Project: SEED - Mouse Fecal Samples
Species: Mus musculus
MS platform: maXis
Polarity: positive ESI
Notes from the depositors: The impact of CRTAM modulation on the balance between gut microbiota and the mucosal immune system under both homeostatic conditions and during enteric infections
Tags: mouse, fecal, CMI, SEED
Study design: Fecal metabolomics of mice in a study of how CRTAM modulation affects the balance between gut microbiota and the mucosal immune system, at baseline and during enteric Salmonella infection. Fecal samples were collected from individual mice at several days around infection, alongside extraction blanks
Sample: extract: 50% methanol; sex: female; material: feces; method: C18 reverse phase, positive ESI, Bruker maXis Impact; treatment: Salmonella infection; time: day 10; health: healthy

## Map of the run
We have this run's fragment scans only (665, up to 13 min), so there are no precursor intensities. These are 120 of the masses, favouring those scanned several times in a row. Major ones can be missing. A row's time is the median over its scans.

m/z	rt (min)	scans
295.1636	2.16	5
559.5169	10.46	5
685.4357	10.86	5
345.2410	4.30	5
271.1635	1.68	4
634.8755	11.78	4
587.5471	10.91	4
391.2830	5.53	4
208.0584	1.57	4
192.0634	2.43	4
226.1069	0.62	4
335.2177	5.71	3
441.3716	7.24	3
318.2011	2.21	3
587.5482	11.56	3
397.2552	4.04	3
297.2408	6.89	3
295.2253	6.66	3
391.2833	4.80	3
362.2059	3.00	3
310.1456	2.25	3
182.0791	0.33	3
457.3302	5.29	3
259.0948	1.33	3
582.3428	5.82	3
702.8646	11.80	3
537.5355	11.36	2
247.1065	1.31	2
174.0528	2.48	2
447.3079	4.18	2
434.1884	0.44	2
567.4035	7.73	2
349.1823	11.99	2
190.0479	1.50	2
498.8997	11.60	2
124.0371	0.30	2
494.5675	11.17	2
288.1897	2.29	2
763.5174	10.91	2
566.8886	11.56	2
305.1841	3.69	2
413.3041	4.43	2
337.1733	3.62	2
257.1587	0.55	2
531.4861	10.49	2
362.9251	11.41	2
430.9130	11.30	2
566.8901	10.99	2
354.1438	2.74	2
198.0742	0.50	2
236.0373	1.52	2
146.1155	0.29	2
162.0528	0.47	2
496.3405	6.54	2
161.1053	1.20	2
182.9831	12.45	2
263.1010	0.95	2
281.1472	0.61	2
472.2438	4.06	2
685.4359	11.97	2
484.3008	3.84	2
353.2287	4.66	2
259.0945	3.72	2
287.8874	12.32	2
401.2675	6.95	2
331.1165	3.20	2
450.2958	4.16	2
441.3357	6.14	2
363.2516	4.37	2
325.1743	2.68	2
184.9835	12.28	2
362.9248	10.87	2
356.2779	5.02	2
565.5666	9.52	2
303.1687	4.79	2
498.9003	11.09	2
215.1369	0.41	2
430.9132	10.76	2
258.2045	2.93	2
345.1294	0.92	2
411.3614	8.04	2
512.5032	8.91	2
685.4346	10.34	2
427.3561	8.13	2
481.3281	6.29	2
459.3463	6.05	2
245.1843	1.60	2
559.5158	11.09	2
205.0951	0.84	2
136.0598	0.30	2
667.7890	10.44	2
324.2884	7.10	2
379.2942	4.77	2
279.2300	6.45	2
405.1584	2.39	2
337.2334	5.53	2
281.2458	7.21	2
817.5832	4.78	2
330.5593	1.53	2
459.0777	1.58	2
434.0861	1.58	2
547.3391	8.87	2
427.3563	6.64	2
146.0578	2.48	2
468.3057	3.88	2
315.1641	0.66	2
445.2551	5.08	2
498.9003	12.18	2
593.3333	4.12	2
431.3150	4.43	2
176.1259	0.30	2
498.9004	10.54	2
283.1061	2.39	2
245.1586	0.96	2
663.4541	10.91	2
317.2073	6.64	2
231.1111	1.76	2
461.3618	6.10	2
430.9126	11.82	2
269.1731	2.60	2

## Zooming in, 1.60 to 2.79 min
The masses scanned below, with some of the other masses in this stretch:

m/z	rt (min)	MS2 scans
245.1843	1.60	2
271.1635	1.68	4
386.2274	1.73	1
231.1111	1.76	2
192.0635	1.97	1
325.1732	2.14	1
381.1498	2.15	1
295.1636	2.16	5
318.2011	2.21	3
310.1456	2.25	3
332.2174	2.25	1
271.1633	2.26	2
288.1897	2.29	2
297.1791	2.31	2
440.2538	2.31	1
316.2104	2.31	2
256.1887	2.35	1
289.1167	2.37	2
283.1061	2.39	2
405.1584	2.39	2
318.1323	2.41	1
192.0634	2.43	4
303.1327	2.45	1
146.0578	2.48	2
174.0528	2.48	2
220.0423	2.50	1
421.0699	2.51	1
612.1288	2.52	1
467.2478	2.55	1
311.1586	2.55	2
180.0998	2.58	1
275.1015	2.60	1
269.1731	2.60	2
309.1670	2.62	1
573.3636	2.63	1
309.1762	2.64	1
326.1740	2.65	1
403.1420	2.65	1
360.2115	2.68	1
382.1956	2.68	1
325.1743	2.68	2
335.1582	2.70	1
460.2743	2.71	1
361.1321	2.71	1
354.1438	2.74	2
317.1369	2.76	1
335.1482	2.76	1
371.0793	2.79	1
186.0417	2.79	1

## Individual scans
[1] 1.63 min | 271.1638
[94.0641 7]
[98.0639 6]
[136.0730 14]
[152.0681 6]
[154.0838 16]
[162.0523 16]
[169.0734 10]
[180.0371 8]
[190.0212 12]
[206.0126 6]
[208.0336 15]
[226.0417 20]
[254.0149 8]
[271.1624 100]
Ion formula probably C13H23N2O4+. This scan alone may not settle the call.

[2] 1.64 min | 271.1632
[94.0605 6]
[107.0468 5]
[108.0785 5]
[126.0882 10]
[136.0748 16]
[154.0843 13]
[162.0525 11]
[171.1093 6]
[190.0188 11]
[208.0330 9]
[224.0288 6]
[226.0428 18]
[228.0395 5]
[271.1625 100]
Ion formula probably C13H23N2O4+. This scan alone may not settle the call.

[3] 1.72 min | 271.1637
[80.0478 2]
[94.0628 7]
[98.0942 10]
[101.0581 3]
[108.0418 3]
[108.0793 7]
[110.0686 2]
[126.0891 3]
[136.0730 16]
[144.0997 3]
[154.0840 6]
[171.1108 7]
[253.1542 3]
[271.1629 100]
C13H23N2O4+; most likely C13H22N2O4 as [M+H]+. No structure assigned.

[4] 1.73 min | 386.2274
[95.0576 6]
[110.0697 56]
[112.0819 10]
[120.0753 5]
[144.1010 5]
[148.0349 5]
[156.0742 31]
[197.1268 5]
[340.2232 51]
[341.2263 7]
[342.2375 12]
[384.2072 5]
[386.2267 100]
Ion formula probably C18H32N3O6+. Confidence 0.62.
Fragment ions: 110.0697 = C5H8N3+ | 120.0753 = C3H10N3O2+ | 144.1010 = C7H14NO2+ | 156.0742 = C6H10N3O2+ | 197.1268 = C10H17N2O2+ | 386.2267 = C18H32N3O6+ (precursor)

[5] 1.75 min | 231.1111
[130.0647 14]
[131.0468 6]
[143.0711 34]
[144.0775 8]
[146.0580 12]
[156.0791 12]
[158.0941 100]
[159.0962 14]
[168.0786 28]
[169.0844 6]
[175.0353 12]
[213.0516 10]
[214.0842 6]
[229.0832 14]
Level 3: C13H14N2O2 | [M+H]+ | Tetrahydroharman-3-carboxylic acid or isomer | CC1NC(C(=O)O)Cc2c1[nH]c1ccccc21.
Fragment ions: 143.0711 = C10H9N+• | 146.0580 = C9H8NO+ | 156.0791 = C11H10N+ | 158.0941 = C11H12N+ | 168.0786 = C12H10N+ | 214.0842 = C13H12NO2+

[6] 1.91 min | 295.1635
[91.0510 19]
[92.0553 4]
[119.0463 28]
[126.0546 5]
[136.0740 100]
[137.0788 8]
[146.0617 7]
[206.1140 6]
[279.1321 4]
C15H23N2O4+; most likely C15H22N2O4 as [M+H]+. No structure assigned. This scan alone may not settle the call. Confidence 0.82.
Fragment ions: 136.0740 = C8H10NO+ | 206.1140 = C12H16NO2+ | 279.1321 = C14H19N2O4+

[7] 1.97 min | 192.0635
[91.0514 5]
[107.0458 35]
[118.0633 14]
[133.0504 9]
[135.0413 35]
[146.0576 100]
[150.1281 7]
Ion formula probably C10H10NO3+. The call may need more than this one scan. Confidence 0.61.
Fragment ions: 118.0633 = C8H8N+ | 146.0576 = C9H8NO+
Possible structures for C10H9NO3 [M+H]+ (probability): 5-hydroxyindole-3-acetic acid, O=C(O)Cc1c[nH]c2ccc(O)cc12, p=34% | not listed, p=66%

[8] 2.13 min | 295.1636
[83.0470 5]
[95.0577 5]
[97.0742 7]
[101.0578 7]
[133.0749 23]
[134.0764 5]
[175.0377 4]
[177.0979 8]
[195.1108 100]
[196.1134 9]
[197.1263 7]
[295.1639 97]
Ion formula probably C15H23N2O4+. Confidence 0.61.
Fragment ions: 97.0742 = C5H9N2+ | 101.0578 = C5H9O2+ | 133.0749 = C8H9N2+ | 195.1108 = C10H15N2O2+ | 197.1263 = C10H17N2O2+ | 295.1639 = C15H23N2O4+ (precursor)

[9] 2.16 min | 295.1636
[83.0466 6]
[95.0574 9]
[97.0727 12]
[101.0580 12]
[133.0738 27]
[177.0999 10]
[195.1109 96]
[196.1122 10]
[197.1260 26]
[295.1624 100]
The ion is C15H23N2O4+. Confidence 0.99.
Fragment ions: 101.0580 = C5H9O2+ | 133.0738 = C8H9N2+ | 177.0999 = C10H13N2O+ | 195.1109 = C10H15N2O2+ | 197.1260 = C10H17N2O2+ | 295.1624 = C15H23N2O4+ (precursor)

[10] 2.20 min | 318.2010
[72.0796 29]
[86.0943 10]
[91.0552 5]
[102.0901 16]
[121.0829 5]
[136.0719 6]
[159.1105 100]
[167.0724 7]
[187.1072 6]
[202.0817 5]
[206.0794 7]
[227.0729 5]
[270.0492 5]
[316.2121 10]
C14H28N3O5+; most likely C14H27N3O5 as [M+H]+. No structure assigned. Confidence 0.94.
Fragment ions: 72.0796 = C4H10N+ | 102.0901 = C5H12NO+ | 159.1105 = C7H15N2O2+

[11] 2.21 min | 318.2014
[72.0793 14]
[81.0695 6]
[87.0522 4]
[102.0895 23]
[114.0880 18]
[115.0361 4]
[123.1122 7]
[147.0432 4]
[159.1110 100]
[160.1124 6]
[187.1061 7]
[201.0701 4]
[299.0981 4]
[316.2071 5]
C14H28N3O5+; most likely C14H27N3O5 as [M+H]+. No structure assigned. Confidence 0.97.
Fragment ions: 72.0793 = C4H10N+ | 81.0695 = C6H9+ | 102.0895 = C5H12NO+ | 147.0432 = C9H7O2+ | 159.1110 = C7H15N2O2+ | 187.1061 = C8H15N2O3+
Possible structures for C14H27N3O5 [M+H]+ (probability): Ser-Val-Leu, CC(C)CC(NC(=O)C(NC(=O)C(N)CO)C(C)C)C(=O)O, p=14% | Ser-Val-Ile, CCC(C)C(NC(=O)C(NC(=O)C(N)CO)C(C)C)C(=O)O, p=7% | not listed, p=79%

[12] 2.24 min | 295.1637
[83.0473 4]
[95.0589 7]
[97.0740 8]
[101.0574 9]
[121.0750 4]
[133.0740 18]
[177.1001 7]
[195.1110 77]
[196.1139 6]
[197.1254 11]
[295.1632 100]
The ion is C15H23N2O4+. Confidence 0.99.
Fragment ions: 83.0473 = C5H7O+ | 95.0589 = C5H7N2+ | 97.0740 = C5H9N2+ | 121.0750 = C7H9N2+ | 133.0740 = C8H9N2+ | 177.1001 = C10H13N2O+ | 195.1110 = C10H15N2O2+ | 197.1254 = C10H17N2O2+ | 295.1632 = C15H23N2O4+ (precursor)

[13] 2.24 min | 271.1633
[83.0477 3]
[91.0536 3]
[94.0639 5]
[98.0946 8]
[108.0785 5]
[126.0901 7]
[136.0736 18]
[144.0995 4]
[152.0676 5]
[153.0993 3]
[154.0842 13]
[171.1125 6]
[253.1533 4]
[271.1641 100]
C13H23N2O4+; most likely C13H22N2O4 as [M+H]+. No structure assigned. Confidence 0.77.
Fragment ions: 83.0477 = C5H7O+ | 91.0536 = C7H7+ | 94.0639 = C6H8N+ | 98.0946 = C6H12N+ | 126.0901 = C7H12NO+ | 136.0736 = C8H10NO+ | 144.0995 = C7H14NO2+ | 154.0842 = C8H12NO2+ | 253.1533 = C13H21N2O3+ | 271.1641 = C13H23N2O4+ (precursor)
Possible structures for C13H22N2O4 [M+H]+ (probability): O=C(O)CCCCN=CCC=NCCCCC(=O)O (in silico), p=10% | not listed, p=90%

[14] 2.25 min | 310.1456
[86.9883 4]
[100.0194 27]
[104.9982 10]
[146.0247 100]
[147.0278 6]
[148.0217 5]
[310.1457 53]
Candidate ion formulas, none certain: C16H24NO3S+, score 0.76. Top candidate: [M+H]+ of C16H23NO3S. Under C16H24NO3S+: fragment formulas: 146.0247 C5H8NO2S+, 100.0194 C4H6NS+, 86.9883 C3H3OS+. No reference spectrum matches.

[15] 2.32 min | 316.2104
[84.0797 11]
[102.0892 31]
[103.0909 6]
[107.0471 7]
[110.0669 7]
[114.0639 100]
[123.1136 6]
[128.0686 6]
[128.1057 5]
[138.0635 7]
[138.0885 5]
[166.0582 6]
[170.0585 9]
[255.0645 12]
The ion is C16H30NO5+. This scan alone may not settle the call. Much of the strong signal is not assigned to this ion.

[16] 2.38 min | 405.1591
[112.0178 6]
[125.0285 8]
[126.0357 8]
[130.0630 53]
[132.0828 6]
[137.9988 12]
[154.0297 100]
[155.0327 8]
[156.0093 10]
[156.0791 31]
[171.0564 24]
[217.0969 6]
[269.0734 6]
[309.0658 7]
By mass alone: 156.0791 C11H10N+, 130.0630 C9H8N+. Often a marker: 130.0630 (indole methylene); isomers are possible. Formula: undetermined. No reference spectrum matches.

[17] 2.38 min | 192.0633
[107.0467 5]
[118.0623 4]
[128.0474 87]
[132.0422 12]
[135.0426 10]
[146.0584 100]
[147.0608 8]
Likely (2-oxo-2,3-dihydro-1H-indol-3-yl)acetic acid, O=C(O)CC1C(O)=Nc2ccccc21 (C10H9NO3, [M+H]+). Confidence 0.88. Class: Indoles and derivatives.
Fragment ions: 128.0474 = C9H6N+ | 132.0422 = C8H6NO+ from *C1C(O)=Nc2ccccc21 | 135.0426 = C8H7O2+ | 146.0584 = C9H8NO+
Possible structures for C10H9NO3 [M+H]+ (probability): (2-oxo-2,3-dihydro-1H-indol-3-yl)acetic acid, O=C(O)CC1C(O)=Nc2ccccc21, p=88% | not listed, p=12%

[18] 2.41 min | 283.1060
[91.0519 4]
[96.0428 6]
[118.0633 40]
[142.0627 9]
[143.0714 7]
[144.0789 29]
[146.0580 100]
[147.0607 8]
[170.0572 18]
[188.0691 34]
The ion is C16H15N2O3+. Confidence 0.94.
Fragment ions: 96.0428 = C5H6NO+ | 118.0633 = C8H8N+ | 142.0627 = C10H8N+ | 144.0789 = C10H10N+ | 146.0580 = C9H8NO+ | 170.0572 = C11H8NO+ | 188.0691 = C11H10NO2+
Possible structures for C16H15N2O3 [M]+ (probability): O=C(O)C(Cc1c[nH]c2ccccc12)[n+]1cccc(O)c1 (in silico), p=23% | not listed, p=77%

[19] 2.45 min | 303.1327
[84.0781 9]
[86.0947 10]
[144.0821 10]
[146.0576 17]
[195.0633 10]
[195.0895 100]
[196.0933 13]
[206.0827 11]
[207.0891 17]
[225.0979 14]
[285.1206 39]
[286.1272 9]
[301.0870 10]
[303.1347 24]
Tentatively Aspergillspin B, OCC(O)C(O)CC(O)c1nccc2c1[nH]c1ccccc12 (C16H18N2O4, [M+H]+). Confidence 0.57.
Fragment ions: 86.0947 = C5H12N+ | 146.0576 = C9H8NO+ | 195.0633 = C10H11O4+ | 195.0895 = C13H11N2+ | 206.0827 = C14H10N2+• | 207.0891 = C14H11N2+ | 225.0979 = C11H15NO4+• | 285.1206 = C16H17N2O3+
Possible structures for C16H18N2O4 [M+H]+ (probability): Aspergillspin B, OCC(O)C(O)CC(O)c1nccc2c1[nH]c1ccccc12, p=57% | not listed, p=43%

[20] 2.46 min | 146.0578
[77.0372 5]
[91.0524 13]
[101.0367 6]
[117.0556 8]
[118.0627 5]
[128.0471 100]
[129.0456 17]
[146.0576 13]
Mass differences fit H2O to 128.0471. By mass alone: 101.0367 C8H5+, 91.0524 C7H7+, 77.0372 C6H5+. Formula: undetermined. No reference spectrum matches.

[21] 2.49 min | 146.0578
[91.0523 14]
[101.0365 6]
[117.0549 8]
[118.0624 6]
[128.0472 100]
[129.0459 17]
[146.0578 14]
The ion is C9H8NO+. Confidence 0.92.
Fragment ions: 91.0523 = C7H7+ | 101.0365 = C8H5+ | 128.0472 = C9H6N+ | 146.0578 = C9H8NO+ (precursor)

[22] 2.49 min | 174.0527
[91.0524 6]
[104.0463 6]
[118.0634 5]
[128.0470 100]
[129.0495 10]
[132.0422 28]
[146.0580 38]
Comes out with scan 17, and the two masses fit one molecule, C10H9NO3, as [M+H]+ there and [M+H-H2O]+ here. So this ion is probably C10H8NO2+.
Fragment ions: 91.0524 = C7H7+ | 118.0634 = C8H8N+ | 128.0470 = C9H6N+ | 132.0422 = C8H6NO+ | 146.0580 = C9H8NO+

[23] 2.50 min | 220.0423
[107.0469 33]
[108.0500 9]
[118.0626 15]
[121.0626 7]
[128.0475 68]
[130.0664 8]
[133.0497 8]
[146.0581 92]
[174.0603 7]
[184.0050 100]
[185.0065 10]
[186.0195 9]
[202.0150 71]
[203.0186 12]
By mass alone: 128.0475 C9H6N+. Formula: undetermined. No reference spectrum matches.

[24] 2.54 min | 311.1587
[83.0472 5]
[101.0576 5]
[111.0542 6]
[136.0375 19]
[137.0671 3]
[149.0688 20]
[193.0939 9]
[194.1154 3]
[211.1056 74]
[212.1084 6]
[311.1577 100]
Ion formula probably C15H23N2O5+. Confidence 0.52.
Fragment ions: 83.0472 = C5H7O+ | 101.0576 = C5H9O2+ | 111.0542 = C5H7N2O+ | 136.0375 = C7H6NO2+ | 149.0688 = C8H9N2O+ | 193.0939 = C10H13N2O2+ | 194.1154 = C11H16NO2+ | 211.1056 = C10H15N2O3+ | 311.1577 = C15H23N2O5+ (precursor)

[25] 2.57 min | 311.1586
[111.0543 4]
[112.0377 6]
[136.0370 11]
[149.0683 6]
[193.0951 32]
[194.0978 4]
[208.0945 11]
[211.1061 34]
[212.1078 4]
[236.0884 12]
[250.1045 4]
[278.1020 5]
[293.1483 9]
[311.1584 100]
Level 4: C15H22N2O5 | [M+H]+.
Fragment ions: 111.0543 = C5H7N2O+ | 112.0377 = C5H6NO2+ | 136.0370 = C7H6NO2+ | 149.0683 = C8H9N2O+ | 193.0951 = C10H13N2O2+ | 208.0945 = C11H14NO3+ | 211.1061 = C10H15N2O3+ | 236.0884 = C12H14NO4+ | 250.1045 = C13H16NO4+ | 311.1584 = C15H23N2O5+ (precursor)

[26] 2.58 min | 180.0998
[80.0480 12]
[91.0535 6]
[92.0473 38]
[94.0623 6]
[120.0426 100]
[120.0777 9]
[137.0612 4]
By mass alone: 91.0535 C7H7+, 80.0480 C5H6N+. Formula: undetermined. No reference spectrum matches.

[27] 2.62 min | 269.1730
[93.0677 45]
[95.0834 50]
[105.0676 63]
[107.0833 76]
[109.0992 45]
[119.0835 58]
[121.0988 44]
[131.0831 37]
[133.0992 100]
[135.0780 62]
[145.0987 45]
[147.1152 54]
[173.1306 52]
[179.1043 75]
The ion is C15H25O4+. Confidence 1.00.
Fragment ions: 95.0834 = C7H11+ | 105.0676 = C8H9+ | 107.0833 = C8H11+ | 109.0992 = C8H13+ | 119.0835 = C9H11+ | 121.0988 = C9H13+ | 131.0831 = C10H11+ | 133.0992 = C10H13+ | 135.0780 = C9H11O+ | 145.0987 = C11H13+ | 147.1152 = C11H15+ | 173.1306 = C13H17+ | 179.1043 = C11H15O2+

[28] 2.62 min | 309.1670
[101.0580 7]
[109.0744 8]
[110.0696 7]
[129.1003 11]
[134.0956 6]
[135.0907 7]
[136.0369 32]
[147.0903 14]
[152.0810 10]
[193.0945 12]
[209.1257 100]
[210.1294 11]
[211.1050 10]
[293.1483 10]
By mass alone: 134.0956 C9H12N+, 110.0696 C5H8N3+, 109.0744 C6H9N2+. Formula: undetermined. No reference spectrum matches.

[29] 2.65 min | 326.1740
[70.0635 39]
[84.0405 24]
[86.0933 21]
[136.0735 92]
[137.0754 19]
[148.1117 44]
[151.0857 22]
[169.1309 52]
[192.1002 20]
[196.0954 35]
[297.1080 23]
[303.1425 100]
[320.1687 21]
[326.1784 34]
C20H24NO3+; most likely C20H23NO3 as [M+H]+. No structure assigned.

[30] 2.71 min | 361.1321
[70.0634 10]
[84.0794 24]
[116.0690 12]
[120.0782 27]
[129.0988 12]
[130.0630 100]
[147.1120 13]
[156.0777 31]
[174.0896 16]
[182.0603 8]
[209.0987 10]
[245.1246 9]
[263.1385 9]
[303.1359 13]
By mass alone: 130.0630 C9H8N+, 116.0690 C5H10NO2+, 84.0794 C5H10N+, 70.0634 C4H8N+. Often a marker: 130.0630 (indole methylene), 84.0794 (lysine or pipecolate immonium); isomers are possible. Formula: undetermined. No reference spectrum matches.

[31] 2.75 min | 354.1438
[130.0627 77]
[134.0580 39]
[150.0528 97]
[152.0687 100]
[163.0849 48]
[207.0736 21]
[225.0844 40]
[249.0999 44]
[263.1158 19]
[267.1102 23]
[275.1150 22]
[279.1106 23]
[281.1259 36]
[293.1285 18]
C19H20N3O4+; most likely C19H19N3O4 as [M+H]+. No structure assigned. Confidence 0.86.
Fragment ions: 130.0627 = C9H8N+ | 134.0580 = C8H8NO+ | 150.0528 = C8H8NO2+ | 152.0687 = C8H10NO2+ | 163.0849 = C9H11N2O+ | 207.0736 = C10H11N2O3+ | 225.0844 = C10H13N2O4+ | 249.0999 = C16H13N2O+ | 263.1158 = C17H15N2O+ | 267.1102 = C16H15N2O2+ | 275.1150 = C18H15N2O+ | 279.1106 = C17H15N2O2+ | 281.1259 = C17H17N2O2+
Possible structures for C19H19N3O4 [M+H]+ (probability): Cc1ncc(CO)c(C2NC(C(=O)O)Cc3c2[nH]c2ccccc32)c1O, p=46% | Cc1ncc(CO)c(C=NC(Cc2c[nH]c3ccccc23)C(=O)O)c1O, p=9% | O=C(O)C1=CC(=CC=NC(Cc2c[nH]c3ccccc23)C(=O)O)CCN1, p=3% | not listed, p=42%

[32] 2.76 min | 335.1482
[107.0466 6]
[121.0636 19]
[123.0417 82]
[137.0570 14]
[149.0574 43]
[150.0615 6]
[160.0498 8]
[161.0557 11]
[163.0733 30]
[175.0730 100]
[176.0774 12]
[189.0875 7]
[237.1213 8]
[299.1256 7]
C18H23O6+; most likely C18H22O6 as [M+H]+. No structure assigned. Confidence 0.91.
Fragment ions: 121.0636 = C8H9O+ | 123.0417 = C7H7O2+ | 149.0574 = C9H9O2+ | 163.0733 = C10H11O2+ | 175.0730 = C11H11O2+ | 299.1256 = C18H19O4+

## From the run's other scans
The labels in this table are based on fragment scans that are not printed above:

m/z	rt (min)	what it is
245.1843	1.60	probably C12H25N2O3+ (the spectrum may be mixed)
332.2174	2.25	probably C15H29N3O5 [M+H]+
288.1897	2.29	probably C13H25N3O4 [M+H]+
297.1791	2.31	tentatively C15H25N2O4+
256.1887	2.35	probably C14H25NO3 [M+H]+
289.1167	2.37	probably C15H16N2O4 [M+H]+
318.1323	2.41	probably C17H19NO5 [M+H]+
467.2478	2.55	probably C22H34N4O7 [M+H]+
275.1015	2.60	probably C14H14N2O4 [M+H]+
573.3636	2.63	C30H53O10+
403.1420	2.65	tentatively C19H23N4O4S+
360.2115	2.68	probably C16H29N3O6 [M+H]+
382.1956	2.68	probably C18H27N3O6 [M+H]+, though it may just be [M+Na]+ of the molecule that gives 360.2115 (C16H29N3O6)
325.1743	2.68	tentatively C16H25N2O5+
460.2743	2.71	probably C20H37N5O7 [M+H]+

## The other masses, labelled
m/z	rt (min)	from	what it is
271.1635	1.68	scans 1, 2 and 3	probably C13H22N2O4 [M+H]+
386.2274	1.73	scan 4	tentatively C18H32N3O6+
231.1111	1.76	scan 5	tentatively Tetrahydroharman-3-carboxylic acid or an isomer, C13H14N2O2 [M+H]+
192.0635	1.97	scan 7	tentatively C10H10NO3+
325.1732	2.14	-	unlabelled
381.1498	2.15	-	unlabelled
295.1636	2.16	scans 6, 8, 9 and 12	probably C15H22N2O4 [M+H]+
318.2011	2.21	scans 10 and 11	probably C14H27N3O5 [M+H]+
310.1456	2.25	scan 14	unlabelled
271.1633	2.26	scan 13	probably C13H22N2O4 [M+H]+
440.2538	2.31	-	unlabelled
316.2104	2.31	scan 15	probably C16H30NO5+ (the spectrum may be mixed)
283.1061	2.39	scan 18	C16H15N2O3+
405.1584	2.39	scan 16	unlabelled
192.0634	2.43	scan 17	likely (2-oxo-2,3-dihydro-1H-indol-3-yl)acetic acid, C10H9NO3 [M+H]+
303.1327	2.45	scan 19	tentatively Aspergillspin B, C16H18N2O4 [M+H]+
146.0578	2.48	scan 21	C9H8NO+
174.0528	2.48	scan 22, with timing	probably [M+H-H2O]+ of the molecule that gives 192.0634 (likely (2-oxo-2,3-dihydro-1H-indol-3-yl)acetic acid)
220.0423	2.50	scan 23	unlabelled
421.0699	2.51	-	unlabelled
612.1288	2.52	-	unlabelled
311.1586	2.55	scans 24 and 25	probably C15H22N2O5 [M+H]+
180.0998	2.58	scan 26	unlabelled
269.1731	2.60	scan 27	C15H25O4+
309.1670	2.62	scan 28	unlabelled
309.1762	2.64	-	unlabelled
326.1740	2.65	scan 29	probably C20H23NO3 [M+H]+
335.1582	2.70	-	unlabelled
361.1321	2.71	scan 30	unlabelled
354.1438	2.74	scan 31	probably C19H19N3O4 [M+H]+
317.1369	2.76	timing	probably [M+H-H2O]+ of the molecule that gives 335.1482 (C18H22O6)
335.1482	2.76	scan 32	probably C18H22O6 [M+H]+
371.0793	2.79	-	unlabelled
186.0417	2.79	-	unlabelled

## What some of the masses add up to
- At 2.43 min, 2 masses probably come from one molecule, likely (2-oxo-2,3-dihydro-1H-indol-3-yl)acetic acid (C10H9NO3): 192.0634 [M+H]+ and 174.0528 [M+H-H2O]+.
- At 2.76 min, 2 masses probably come from one molecule, C18H22O6: 335.1482 [M+H]+ and 317.1369 [M+H-H2O]+.